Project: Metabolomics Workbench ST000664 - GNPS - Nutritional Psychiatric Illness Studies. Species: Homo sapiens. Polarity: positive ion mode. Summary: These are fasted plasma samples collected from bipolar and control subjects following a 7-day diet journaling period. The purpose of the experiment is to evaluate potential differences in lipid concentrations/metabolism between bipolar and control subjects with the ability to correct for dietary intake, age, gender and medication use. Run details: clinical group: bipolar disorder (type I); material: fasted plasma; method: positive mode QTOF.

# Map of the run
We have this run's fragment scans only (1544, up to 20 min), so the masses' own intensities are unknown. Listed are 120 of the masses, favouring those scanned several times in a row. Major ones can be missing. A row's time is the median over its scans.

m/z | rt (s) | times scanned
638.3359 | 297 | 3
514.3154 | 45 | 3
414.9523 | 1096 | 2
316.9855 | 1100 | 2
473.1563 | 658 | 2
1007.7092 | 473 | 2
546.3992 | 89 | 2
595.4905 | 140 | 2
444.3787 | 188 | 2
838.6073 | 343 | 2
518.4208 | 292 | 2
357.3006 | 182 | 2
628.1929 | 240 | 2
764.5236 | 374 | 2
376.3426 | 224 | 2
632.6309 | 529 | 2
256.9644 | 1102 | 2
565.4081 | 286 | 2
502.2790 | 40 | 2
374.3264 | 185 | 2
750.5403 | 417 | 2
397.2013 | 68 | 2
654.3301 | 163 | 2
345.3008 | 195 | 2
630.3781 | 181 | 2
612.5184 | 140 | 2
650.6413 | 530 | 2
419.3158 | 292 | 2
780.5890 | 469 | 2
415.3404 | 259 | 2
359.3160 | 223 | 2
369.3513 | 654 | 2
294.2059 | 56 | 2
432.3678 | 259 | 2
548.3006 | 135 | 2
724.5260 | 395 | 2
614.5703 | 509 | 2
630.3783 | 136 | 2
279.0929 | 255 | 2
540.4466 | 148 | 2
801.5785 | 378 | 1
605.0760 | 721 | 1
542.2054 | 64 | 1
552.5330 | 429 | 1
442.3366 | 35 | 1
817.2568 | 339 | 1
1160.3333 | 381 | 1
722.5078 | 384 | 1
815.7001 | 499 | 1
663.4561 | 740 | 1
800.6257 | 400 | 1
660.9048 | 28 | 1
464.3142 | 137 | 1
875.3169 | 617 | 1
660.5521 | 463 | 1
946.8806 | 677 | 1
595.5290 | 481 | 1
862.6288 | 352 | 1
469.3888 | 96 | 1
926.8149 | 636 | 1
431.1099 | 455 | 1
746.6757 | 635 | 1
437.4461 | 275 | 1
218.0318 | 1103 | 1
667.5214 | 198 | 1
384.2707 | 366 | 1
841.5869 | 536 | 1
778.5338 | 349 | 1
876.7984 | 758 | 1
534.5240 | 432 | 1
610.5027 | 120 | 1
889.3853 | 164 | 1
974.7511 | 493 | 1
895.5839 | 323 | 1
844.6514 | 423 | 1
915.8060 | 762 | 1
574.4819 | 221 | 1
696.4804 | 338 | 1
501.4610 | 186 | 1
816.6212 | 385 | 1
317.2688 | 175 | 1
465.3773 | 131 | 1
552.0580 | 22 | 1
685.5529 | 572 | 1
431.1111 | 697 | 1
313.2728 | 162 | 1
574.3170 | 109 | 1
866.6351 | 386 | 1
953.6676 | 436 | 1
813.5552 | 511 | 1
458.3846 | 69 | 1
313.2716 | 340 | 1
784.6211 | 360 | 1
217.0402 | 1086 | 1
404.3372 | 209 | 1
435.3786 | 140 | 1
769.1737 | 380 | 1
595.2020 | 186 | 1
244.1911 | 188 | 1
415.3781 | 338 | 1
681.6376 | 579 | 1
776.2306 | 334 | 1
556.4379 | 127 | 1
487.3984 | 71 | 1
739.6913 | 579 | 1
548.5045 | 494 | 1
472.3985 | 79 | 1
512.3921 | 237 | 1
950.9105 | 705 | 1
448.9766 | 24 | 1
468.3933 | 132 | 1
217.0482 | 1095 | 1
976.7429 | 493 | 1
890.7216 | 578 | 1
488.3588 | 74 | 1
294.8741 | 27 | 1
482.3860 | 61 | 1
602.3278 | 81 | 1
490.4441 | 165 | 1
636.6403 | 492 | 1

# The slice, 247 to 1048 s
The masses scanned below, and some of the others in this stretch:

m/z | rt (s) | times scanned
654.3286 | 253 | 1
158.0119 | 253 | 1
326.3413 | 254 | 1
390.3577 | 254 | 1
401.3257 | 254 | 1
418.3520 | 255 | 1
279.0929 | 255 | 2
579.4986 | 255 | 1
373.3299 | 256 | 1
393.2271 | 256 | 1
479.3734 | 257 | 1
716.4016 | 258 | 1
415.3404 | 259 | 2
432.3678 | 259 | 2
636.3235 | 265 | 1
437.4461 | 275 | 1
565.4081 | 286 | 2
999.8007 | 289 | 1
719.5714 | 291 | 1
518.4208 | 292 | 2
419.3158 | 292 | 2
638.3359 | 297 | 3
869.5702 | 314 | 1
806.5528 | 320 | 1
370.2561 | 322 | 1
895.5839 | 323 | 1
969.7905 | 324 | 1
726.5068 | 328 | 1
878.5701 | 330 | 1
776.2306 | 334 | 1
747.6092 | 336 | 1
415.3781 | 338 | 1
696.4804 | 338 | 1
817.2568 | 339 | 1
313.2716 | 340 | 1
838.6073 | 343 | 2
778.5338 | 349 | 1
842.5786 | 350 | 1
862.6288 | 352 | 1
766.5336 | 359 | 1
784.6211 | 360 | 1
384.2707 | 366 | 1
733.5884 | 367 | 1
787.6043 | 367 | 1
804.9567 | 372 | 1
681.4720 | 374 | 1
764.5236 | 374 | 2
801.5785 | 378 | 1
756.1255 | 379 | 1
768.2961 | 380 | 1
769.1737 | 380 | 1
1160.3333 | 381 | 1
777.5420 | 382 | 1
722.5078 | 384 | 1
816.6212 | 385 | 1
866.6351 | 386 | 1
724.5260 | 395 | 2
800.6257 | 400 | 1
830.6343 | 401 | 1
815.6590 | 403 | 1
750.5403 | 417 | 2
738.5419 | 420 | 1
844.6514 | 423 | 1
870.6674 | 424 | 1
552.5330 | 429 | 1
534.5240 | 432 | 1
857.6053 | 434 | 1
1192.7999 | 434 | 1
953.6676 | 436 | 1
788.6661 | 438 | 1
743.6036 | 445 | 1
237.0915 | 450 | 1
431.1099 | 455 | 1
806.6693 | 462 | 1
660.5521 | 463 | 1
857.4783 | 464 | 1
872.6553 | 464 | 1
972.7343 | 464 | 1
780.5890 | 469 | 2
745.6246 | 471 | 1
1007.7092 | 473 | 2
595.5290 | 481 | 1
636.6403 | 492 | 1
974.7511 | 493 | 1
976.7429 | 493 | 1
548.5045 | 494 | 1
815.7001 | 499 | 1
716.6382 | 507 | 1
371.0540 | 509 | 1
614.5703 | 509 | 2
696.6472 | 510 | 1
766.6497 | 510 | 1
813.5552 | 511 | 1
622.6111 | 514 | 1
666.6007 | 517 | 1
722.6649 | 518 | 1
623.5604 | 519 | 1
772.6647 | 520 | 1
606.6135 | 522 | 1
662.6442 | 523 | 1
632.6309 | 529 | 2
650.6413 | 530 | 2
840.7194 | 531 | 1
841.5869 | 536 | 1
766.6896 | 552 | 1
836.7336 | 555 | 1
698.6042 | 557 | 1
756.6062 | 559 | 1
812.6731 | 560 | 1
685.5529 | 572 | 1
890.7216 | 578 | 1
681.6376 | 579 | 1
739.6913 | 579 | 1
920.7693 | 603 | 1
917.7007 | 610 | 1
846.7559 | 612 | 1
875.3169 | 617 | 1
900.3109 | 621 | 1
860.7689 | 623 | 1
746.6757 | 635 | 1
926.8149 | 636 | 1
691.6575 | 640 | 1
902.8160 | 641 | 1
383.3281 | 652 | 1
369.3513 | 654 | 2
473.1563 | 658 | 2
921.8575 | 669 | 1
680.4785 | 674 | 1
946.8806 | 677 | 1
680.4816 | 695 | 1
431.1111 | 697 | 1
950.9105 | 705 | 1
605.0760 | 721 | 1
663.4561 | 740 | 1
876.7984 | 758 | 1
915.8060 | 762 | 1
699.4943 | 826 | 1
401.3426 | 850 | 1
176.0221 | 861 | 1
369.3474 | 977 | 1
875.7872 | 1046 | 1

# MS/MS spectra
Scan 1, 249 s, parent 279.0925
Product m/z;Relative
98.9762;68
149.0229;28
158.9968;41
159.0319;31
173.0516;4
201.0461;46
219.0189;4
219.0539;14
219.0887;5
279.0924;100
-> Ion formula C18H16OP+; adduct and structure open. Some main peaks are unassigned, so the spectrum may be mixed.

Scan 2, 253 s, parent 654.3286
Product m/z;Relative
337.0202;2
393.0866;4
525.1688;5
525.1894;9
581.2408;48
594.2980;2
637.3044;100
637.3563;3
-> Tentatively CC(C)(C)c1ccc(OP2(=O)OCC3(CO2)COP(=O)(Oc2ccc(C(C)(C)C)cc2C(C)(C)C)OC3)c(C(C)(C)C)c1 (C33H50O8P2, [M+NH4]+). Estimated probability 0.63.
Peaks:
581.2408 C29H43O8P2+ (loss of C4H11N)
637.3044 C33H51O8P2+ (loss of NH3)
Possible structures for C33H50O8P2 [M+NH4]+ (probability):
CC(C)(C)c1ccc(OP2(=O)OCC3(CO2)COP(=O)(Oc2ccc(C(C)(C)C)cc2C(C)(C)C)OC3)c(C(C)(C)C)c1, p=63%
none of these, p=37%

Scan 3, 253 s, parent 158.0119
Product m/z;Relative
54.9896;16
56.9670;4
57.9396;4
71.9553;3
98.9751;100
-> Ranked ion formulas (unconfirmed): C5H5ClN3O+, score 0.38. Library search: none.

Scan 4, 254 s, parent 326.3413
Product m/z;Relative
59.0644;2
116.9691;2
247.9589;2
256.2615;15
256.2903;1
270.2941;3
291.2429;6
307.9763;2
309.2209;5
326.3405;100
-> Ion formula probably C21H44NO+.

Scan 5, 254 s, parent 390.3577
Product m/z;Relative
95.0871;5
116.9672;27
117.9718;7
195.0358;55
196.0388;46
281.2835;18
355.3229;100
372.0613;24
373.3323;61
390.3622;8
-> Tentatively the lipid MG 19:0 (C22H44O4, [M+NH4]+). This scan alone may not settle the call. Estimated probability 0.77.
Peaks:
281.2835 C19H37O+
355.3229 C22H43O3+ (loss of H2O + NH3)
373.3323 C22H45O4+ (loss of NH3)
390.3622 C22H48NO4+ (precursor)

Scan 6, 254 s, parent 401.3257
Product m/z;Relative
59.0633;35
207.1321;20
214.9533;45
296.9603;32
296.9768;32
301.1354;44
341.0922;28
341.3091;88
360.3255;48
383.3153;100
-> Ion formula probably C23H45O5+.

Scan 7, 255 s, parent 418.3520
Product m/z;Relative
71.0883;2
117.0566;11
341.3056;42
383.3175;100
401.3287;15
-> Ion C23H48NO5+, likely [M+NH4]+ of C23H44O5; structure open. Estimated probability 0.99. Likely class: Glycerolipids.
Peaks:
341.3056 C21H41O3+ (loss of C2H7NO2)
383.3175 C23H43O4+ (loss of H2O + NH3)
401.3287 C23H45O5+ (loss of NH3)

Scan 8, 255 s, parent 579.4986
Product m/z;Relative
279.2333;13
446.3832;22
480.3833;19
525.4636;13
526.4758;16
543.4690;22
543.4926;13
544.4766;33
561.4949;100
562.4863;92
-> Ion formula probably C36H67O5+.

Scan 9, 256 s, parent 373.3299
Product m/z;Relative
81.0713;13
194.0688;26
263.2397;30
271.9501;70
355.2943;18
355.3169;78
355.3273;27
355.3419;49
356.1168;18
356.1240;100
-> Comes out with scan 5, and together they fit one molecule, C22H44O4, as [M+NH4]+ there and [M+H]+ here. So this ion is probably C22H45O4+.

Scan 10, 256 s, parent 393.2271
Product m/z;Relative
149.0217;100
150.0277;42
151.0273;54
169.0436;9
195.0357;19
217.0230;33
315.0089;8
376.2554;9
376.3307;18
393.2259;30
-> Ion formula probably C22H33O6+. The call may need more than this one scan.

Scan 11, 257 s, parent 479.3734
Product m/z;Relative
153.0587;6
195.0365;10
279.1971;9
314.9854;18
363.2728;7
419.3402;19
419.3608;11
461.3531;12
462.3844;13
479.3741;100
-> Ion formula probably C29H51O5+. This scan alone may not settle the call.

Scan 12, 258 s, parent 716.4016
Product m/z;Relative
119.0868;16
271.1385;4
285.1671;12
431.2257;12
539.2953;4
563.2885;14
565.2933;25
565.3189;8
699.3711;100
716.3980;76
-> Small ions: 119.0868 C9H11+. No formula scored well. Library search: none.

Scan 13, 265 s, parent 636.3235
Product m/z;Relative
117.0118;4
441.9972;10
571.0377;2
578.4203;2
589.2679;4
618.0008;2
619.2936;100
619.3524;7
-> Ranked ion formulas (unconfirmed): C35H46N3O8+, score 0.22; C36H47FN3O4S+, score 0.10. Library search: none.

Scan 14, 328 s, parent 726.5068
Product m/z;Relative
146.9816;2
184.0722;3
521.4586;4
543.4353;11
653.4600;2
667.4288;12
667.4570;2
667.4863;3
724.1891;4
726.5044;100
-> [M+Na]+ of PC 30:1, C38H74NO8P. Estimated probability 0.94.
Peaks:
146.9816 C2H5NaO4P+
653.4600 C37H66O7P+
667.4288 C35H65NaO8P+ (loss of C3H9N)
726.5044 C38H74NNaO8P+ (precursor)

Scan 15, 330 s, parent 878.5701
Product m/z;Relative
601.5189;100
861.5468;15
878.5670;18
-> Ion C45H85NO13P+, likely [M+NH4]+ of C45H81O13P; structure open. Estimated probability 0.95.
Peaks:
601.5189 C39H69O4+
861.5468 C45H82O13P+ (loss of NH3)

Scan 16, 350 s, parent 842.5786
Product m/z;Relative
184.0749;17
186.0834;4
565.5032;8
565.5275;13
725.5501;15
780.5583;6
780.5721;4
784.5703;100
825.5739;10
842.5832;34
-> Ion formula probably C50H76N5O6+. This ion alone may not settle the call. Estimated probability 0.52.

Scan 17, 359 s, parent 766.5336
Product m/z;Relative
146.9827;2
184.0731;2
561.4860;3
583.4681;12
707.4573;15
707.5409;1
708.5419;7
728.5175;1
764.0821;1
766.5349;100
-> Ion formula C41H78NNaO8P+; adduct and structure open.

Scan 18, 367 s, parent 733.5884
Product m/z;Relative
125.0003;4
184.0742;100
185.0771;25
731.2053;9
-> Ranked ion formulas (unconfirmed): C40H82N2O7P+, score 0.09. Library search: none.

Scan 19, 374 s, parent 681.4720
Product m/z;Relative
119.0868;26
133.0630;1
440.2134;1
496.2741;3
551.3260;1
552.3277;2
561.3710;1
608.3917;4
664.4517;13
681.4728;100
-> Neutral losses: NH3 to 664.4517. Small ions: 119.0868 C9H11+. No formula scored well. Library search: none.

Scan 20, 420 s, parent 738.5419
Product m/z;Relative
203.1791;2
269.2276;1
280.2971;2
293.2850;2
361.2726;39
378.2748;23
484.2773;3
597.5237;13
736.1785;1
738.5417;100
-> Ion formula C42H77NO7P+; adduct and structure open. Estimated probability 1.00.
Peaks:
203.1791 C15H23+
293.2850 C20H37O+
361.2726 C23H37O3+
597.5237 C40H69O3+
738.5417 C42H77NO7P+ (precursor)

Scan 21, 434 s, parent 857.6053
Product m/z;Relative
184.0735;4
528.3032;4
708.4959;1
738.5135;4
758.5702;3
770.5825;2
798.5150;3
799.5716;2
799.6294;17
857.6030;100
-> Ion formula probably C49H87NaO8P+. This ion alone may not settle the call.

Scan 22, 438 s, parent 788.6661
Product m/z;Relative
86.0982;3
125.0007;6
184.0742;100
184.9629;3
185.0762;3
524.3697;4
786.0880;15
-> Ion C44H91N3O6P+, likely [M+NH4]+ of C44H87N2O6P; structure open. Estimated probability 0.92.
Peaks:
125.0007 C2H6O4P+
184.0742 C5H15NO4P+

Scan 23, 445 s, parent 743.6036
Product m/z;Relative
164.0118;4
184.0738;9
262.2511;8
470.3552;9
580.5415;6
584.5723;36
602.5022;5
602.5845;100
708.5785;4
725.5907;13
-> Ion formula C42H84N2O6P+; adduct and structure open. Estimated probability 0.99.
Peaks:
184.0738 C5H15NO4P+

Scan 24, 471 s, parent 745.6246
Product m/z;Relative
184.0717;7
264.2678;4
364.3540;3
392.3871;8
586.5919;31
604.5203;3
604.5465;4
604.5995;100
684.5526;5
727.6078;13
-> Ion formula C42H86N2O6P+; adduct and structure open. Estimated probability 1.00.
Peaks:
392.3871 C26H50NO+
586.5919 C40H76NO+

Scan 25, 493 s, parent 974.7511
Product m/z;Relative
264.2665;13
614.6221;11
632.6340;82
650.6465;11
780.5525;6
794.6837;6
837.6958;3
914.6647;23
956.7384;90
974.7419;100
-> Level 4: C54H103NO13 | [M+H]+.
Peaks:
614.6221 C42H80NO+
632.6340 C42H82NO2+
650.6465 C42H84NO3+
780.5525 C40H78NO13+
956.7384 C54H102NO12+ (loss of H2O)
974.7419 C54H104NO13+ (precursor)

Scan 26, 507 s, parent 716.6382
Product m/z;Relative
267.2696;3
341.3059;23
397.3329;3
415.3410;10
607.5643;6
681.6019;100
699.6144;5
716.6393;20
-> Ion formula C42H86NO7+; adduct and structure open. Estimated probability 0.99. Likely class: Glycerolipids.
Peaks:
341.3059 C21H41O3+
415.3410 C24H47O5+
607.5643 C39H75O4+
681.6019 C42H81O6+ (loss of H2O + NH3)
699.6144 C42H83O7+ (loss of NH3)
716.6393 C42H86NO7+ (precursor)

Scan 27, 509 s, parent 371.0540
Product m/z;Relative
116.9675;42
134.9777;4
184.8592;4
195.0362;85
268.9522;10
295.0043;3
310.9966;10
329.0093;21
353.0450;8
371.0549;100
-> Reads as metal adduct ion. Estimated probability 0.78.

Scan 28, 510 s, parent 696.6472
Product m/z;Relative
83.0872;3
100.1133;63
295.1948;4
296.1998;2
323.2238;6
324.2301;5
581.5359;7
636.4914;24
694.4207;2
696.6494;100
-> Ion formula probably C43H86NO5+. Estimated probability 0.64.
Peaks:
100.1133 C6H14N+
323.2238 C19H31O4+
696.6494 C43H86NO5+ (precursor)
Possible structures for C43H85NO5 [M+H]+ (probability):
CC(C)CCC(COC(=O)CCCCCCCC(CCCCCCCC(=O)OCC(CCC(C)C)C(C)C)OCCCCN(C)C)C(C)C, p=12%
CCCCCCCCCCCCCCCCCC(=O)OCC(COCCN(CC)CC)OC(=O)CCCCCCCCCCCCCCC (in silico), p=4%
none of these, p=84%

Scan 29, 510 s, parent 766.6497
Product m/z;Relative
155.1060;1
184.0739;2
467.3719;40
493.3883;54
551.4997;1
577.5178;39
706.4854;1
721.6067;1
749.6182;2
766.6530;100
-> Ion formula probably C46H88NO7+.
Peaks:
467.3719 C28H51O5+
493.3883 C30H53O5+
577.5178 C37H69O4+
766.6530 C46H88NO7+ (precursor)

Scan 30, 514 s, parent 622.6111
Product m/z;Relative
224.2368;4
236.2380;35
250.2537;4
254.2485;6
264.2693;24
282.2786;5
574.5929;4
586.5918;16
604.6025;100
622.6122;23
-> Tentatively the lipid Cer 40:1;O2 (C40H79NO3, [M+H]+). Estimated probability 0.56.
Peaks:
236.2380 C16H30N+
254.2485 C16H32NO+
264.2693 C18H34N+
282.2786 C18H36NO+
586.5918 C40H76NO+ (loss of 2 H2O)
604.6025 C40H78NO2+ (loss of H2O)
622.6122 C40H80NO3+ (precursor)

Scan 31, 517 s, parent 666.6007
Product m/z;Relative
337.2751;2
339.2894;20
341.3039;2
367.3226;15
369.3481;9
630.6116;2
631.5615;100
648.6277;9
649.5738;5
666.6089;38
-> Ion formula probably C41H80NO5+. This scan alone may not settle the call.

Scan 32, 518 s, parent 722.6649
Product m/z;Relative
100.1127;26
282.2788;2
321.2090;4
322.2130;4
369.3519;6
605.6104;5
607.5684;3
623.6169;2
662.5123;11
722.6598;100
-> Small ions: 100.1127 C6H14N+. No formula scored well. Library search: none.

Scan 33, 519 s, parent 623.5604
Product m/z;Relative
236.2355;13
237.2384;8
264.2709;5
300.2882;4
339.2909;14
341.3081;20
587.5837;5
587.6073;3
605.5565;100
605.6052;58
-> Ion C39H75O5+, likely [M+H]+ of C39H74O5; structure open. Estimated probability 0.97.
Peaks:
339.2909 C21H39O3+
341.3081 C21H41O3+
605.5565 C39H73O4+ (loss of H2O)

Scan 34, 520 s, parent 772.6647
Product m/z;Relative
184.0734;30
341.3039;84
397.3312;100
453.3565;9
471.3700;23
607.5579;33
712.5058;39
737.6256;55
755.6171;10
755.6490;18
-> Ion formula C45H90NO8+; adduct and structure open. This scan alone may not settle the call. Estimated probability 0.91.
Peaks:
341.3039 C21H41O3+
397.3312 C24H45O4+
471.3700 C27H51O6+

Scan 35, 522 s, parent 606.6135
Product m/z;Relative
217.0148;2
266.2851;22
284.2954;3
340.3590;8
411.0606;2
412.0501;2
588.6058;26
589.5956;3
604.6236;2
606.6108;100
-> Neutral losses: H2O to 588.6058. Ranked ion formulas (unconfirmed): C40H80NO2+, score 0.88. Assuming C40H80NO2+: fragments: 589.5956 C40H77O2+, 588.6058 C40H78NO+, 340.3590 C22H46NO+, 284.2954 C18H38NO+, 266.2851 C18H36N+. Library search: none.

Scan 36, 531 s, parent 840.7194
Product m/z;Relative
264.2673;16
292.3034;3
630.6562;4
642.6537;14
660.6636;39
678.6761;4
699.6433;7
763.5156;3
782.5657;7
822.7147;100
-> Neutral losses: H2O to 822.7147, C6H12O6 to 660.6636. No formula scored well. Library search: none.

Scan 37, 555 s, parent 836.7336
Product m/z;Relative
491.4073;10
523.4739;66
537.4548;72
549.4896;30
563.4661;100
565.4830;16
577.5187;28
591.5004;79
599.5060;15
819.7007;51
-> Ion formula C51H98NO7+; adduct and structure open. Estimated probability 0.99.
Peaks:
523.4739 C33H63O4+
537.4548 C33H61O5+
549.4896 C35H65O4+
563.4661 C35H63O5+
565.4830 C35H65O5+
577.5187 C37H69O4+
591.5004 C37H67O5+

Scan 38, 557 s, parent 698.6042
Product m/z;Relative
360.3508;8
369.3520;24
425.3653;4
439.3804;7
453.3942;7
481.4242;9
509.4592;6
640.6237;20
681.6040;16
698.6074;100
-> Ion formula probably C45H80NO4+. This scan alone may not settle the call. Estimated probability 0.77.
Peaks:
360.3508 C21H46NO3+
369.3520 C27H45+
425.3653 C26H49O4+
439.3804 C27H51O4+
453.3942 C28H53O4+
481.4242 C30H57O4+
509.4592 C32H61O4+
681.6040 C45H79NO3+•
698.6074 C45H80NO4+ (precursor)

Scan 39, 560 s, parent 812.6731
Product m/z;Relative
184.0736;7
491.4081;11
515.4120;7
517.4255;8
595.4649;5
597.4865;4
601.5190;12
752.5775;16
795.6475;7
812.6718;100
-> Precursor ion composition C51H90NO6+; no structure assigned.
Peaks:
491.4081 C31H55O4+
515.4120 C33H55O4+
517.4255 C33H57O4+
595.4649 C38H61NO4+•
597.4865 C39H65O4+
601.5190 C39H69O4+
795.6475 C51H87O6+ (loss of NH3)
812.6718 C51H90NO6+ (precursor)

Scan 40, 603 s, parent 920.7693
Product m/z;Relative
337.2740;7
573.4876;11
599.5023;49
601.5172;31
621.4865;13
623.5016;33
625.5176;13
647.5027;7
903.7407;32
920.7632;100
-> triacylglycerol; TG 56:8; C59H98O6; [M+NH4]+. Sum composition; the individual chains are not resolved.
Peaks:
337.2740 C21H37O3+
573.4876 C37H65O4+
599.5023 C39H67O4+
601.5172 C39H69O4+
621.4865 C41H65O4+
623.5016 C41H67O4+
625.5176 C41H69O4+
647.5027 C43H67O4+
903.7407 C59H99O6+ (loss of NH3)
920.7632 C59H102NO6+ (precursor)

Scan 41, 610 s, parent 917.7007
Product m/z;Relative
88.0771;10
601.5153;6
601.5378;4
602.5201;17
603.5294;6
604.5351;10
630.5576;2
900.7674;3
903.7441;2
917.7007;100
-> Ion formula probably C57H98KO6+.
Peaks:
601.5153 C41H70K+
602.5201 C41H71K+•
603.5294 C41H72K+
604.5351 C41H73K+•
630.5576 C41H74O4+•
917.7007 C57H98KO6+ (precursor)

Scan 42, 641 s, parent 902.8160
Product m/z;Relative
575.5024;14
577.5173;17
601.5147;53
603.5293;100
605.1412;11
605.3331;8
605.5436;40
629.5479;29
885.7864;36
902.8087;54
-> Level 4: C57H108NO6+.
Peaks:
575.5024 C37H67O4+
577.5173 C37H69O4+
605.5436 C38H71NO4+•
629.5479 C41H73O4+

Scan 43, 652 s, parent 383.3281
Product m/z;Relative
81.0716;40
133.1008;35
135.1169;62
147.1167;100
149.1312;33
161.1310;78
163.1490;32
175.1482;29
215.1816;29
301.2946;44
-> Small ions: 163.1490 C12H19+, 135.1169 C10H15+. No formula scored well. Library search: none.

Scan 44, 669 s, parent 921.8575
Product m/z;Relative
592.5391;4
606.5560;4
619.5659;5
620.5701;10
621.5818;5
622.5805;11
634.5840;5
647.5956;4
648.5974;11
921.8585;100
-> Ion formula C57H113N2O6+; adduct and structure open. This ion alone may not settle the call. Estimated probability 0.95.
Peaks:
621.5818 C40H77O4+
622.5805 C39H76NO4+
648.5974 C41H78NO4+
921.8585 C57H113N2O6+ (precursor)

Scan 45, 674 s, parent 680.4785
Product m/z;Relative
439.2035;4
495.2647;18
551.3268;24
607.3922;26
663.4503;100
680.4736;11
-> Ion formula C42H67NO4P+; adduct and structure open.

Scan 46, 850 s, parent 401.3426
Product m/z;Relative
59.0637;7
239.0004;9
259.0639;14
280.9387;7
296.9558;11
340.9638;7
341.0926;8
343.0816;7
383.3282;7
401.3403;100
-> Ion formula probably C27H45O2+.

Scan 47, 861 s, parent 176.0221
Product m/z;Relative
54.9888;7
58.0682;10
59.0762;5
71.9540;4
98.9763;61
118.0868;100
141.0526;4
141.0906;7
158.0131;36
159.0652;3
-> Neutral losses: H2O to 158.0131. No formula scored well. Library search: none.

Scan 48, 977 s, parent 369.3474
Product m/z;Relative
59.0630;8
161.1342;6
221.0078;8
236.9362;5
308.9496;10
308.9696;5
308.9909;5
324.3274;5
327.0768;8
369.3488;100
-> Neutral losses: CH3NO to 324.3274. Small ions: 161.1342 C12H17+. No formula scored well. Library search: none.

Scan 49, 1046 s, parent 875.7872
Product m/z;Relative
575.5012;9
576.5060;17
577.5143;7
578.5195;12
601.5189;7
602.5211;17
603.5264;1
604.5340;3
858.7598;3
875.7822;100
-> Ion formula probably C55H104NO6+. What was isolated is the M+1 isotope of that ion.

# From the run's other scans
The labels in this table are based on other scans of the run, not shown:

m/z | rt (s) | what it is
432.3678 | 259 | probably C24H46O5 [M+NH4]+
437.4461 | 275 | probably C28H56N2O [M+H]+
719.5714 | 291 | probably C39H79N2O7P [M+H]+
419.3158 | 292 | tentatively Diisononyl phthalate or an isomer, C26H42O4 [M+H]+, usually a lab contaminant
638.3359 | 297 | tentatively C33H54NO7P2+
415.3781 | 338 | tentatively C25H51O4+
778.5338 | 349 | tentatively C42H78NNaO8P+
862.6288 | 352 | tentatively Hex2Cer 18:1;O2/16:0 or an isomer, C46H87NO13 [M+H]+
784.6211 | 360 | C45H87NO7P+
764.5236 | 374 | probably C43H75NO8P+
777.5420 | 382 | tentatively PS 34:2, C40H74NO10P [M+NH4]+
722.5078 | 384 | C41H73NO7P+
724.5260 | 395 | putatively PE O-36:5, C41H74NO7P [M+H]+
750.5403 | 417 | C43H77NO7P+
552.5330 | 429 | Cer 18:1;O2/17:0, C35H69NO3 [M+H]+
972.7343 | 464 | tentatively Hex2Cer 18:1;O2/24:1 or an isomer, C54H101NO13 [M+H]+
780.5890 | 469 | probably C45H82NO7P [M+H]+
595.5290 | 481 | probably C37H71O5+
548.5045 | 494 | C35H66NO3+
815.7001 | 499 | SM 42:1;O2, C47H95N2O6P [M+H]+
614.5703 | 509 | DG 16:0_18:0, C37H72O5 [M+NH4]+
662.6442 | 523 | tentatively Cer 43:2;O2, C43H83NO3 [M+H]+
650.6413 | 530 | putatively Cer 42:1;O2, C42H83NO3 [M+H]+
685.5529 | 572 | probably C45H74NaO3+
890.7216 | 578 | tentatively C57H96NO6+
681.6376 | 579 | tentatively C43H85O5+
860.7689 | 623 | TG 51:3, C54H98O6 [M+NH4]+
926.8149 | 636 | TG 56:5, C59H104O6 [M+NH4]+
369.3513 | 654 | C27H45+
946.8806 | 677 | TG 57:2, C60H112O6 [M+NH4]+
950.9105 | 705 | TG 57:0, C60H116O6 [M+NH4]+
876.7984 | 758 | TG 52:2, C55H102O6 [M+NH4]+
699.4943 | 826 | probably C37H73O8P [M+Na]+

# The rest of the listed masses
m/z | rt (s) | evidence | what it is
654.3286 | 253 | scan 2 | tentatively CC(C)(C)c1ccc(OP2(=O)OCC3(CO2)COP(=O)(Oc2ccc(C(C)(C)C)cc2C(C)(C)C)OC3)c(C(C)(C)C)c1, C33H50O8P2 [M+NH4]+, usually a lab contaminant
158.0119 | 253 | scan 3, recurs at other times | not assigned (perhaps background, or a peak's tail)
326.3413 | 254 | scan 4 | tentatively C21H44NO+
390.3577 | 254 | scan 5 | tentatively MG 19:0, C22H44O4 [M+NH4]+
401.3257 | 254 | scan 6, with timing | probably [M+H]+ of the molecule that gives 418.3520 (C23H44O5)
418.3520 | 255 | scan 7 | probably C23H44O5 [M+NH4]+
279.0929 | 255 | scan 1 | probably C18H16OP+ (the spectrum may be mixed)
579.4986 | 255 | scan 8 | tentatively C36H67O5+
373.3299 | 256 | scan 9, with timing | probably [M+H]+ of the molecule that gives 390.3577 (tentatively MG 19:0)
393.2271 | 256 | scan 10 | tentatively C22H33O6+
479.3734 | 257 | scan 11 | tentatively C29H51O5+
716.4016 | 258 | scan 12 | not assigned
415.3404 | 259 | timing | probably [M+H]+ of the molecule that gives 432.3678 (C24H46O5)
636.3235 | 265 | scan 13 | not assigned
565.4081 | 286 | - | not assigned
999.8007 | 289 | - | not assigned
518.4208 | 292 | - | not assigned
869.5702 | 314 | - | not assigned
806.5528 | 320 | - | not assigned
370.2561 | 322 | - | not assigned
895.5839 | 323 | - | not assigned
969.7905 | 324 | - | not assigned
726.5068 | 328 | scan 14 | PC 30:1, C38H74NO8P [M+Na]+
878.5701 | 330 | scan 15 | probably C45H81O13P [M+NH4]+
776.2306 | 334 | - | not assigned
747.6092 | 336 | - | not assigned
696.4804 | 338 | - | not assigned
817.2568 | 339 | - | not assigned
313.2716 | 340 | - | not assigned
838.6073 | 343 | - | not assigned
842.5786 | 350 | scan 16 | tentatively C50H76N5O6+
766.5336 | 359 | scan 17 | probably C41H78NNaO8P+
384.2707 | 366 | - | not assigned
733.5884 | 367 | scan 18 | not assigned
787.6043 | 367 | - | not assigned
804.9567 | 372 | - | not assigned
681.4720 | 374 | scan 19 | not assigned
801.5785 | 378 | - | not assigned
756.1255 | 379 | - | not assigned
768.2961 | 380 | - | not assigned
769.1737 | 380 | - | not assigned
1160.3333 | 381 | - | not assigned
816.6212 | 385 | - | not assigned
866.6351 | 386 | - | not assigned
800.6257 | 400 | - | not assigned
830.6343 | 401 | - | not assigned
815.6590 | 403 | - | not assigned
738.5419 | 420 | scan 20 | C42H77NO7P+
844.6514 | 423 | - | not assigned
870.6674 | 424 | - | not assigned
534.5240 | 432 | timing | probably [M+H-H2O]+ of the molecule that gives 552.5330 (Cer 18:1;O2/17:0)
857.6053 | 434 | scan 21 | tentatively C49H87NaO8P+
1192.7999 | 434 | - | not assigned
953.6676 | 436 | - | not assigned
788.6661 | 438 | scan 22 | probably C44H87N2O6P [M+NH4]+
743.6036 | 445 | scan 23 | C42H84N2O6P+
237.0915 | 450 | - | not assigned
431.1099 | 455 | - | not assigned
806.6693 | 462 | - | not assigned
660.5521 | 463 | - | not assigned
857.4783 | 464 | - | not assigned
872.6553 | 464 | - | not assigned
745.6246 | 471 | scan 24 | C42H86N2O6P+
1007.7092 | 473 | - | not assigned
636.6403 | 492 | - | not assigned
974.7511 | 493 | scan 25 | probably C54H103NO13 [M+H]+
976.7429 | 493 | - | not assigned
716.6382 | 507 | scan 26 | C42H86NO7+
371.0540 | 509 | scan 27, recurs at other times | probably a metal adduct ion (perhaps background, or a peak's tail)
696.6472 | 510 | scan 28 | tentatively C43H86NO5+
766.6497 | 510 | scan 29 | tentatively C46H88NO7+
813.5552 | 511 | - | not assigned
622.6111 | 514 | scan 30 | tentatively Cer 40:1;O2, C40H79NO3 [M+H]+
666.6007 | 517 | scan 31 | tentatively C41H80NO5+
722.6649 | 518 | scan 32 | not assigned
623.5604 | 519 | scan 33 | probably C39H74O5 [M+H]+
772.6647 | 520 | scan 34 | probably C45H90NO8+
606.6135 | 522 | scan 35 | not assigned
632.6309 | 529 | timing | probably [M+H-H2O]+ of the molecule that gives 650.6413 (putatively Cer 42:1;O2)
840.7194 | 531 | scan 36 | not assigned
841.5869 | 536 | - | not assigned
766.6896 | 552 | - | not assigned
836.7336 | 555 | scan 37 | C51H98NO7+
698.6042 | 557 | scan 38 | tentatively C45H80NO4+
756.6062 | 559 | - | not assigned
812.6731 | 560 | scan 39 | C51H90NO6+
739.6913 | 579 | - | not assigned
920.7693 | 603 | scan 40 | TG 56:8, C59H98O6 [M+NH4]+
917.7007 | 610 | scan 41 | tentatively C57H98KO6+
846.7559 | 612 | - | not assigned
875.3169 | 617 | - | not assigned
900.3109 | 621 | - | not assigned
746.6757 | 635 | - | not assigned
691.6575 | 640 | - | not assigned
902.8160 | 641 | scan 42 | C57H108NO6+
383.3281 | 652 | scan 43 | not assigned
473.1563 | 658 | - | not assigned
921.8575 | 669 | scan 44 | probably C57H113N2O6+
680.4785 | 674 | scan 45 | probably C42H67NO4P+
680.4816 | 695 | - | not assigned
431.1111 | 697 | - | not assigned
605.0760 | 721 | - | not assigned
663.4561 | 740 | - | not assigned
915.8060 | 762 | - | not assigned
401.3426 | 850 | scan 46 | tentatively C27H45O2+
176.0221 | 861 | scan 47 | not assigned
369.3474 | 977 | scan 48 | not assigned
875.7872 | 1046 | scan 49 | perhaps an isotope peak of C55H104NO6+

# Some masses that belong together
- At 254 s, 2 masses probably come from one molecule, tentatively MG 19:0 (C22H44O4): 390.3577 [M+NH4]+ and 373.3299 [M+H]+.
- At 255 s, 2 masses probably come from one molecule, C23H44O5: 418.3520 [M+NH4]+ and 401.3257 [M+H]+.
- At 259 s, 2 masses probably come from one molecule, C24H46O5: 432.3678 [M+NH4]+ and 415.3404 [M+H]+.
- At 429 s, 2 masses probably come from one molecule, Cer 18:1;O2/17:0 (C35H69NO3): 552.5330 [M+H]+ and 534.5240 [M+H-H2O]+.
- At 530 s, 2 masses probably come from one molecule, putatively Cer 42:1;O2 (C42H83NO3): 650.6413 [M+H]+ and 632.6309 [M+H-H2O]+.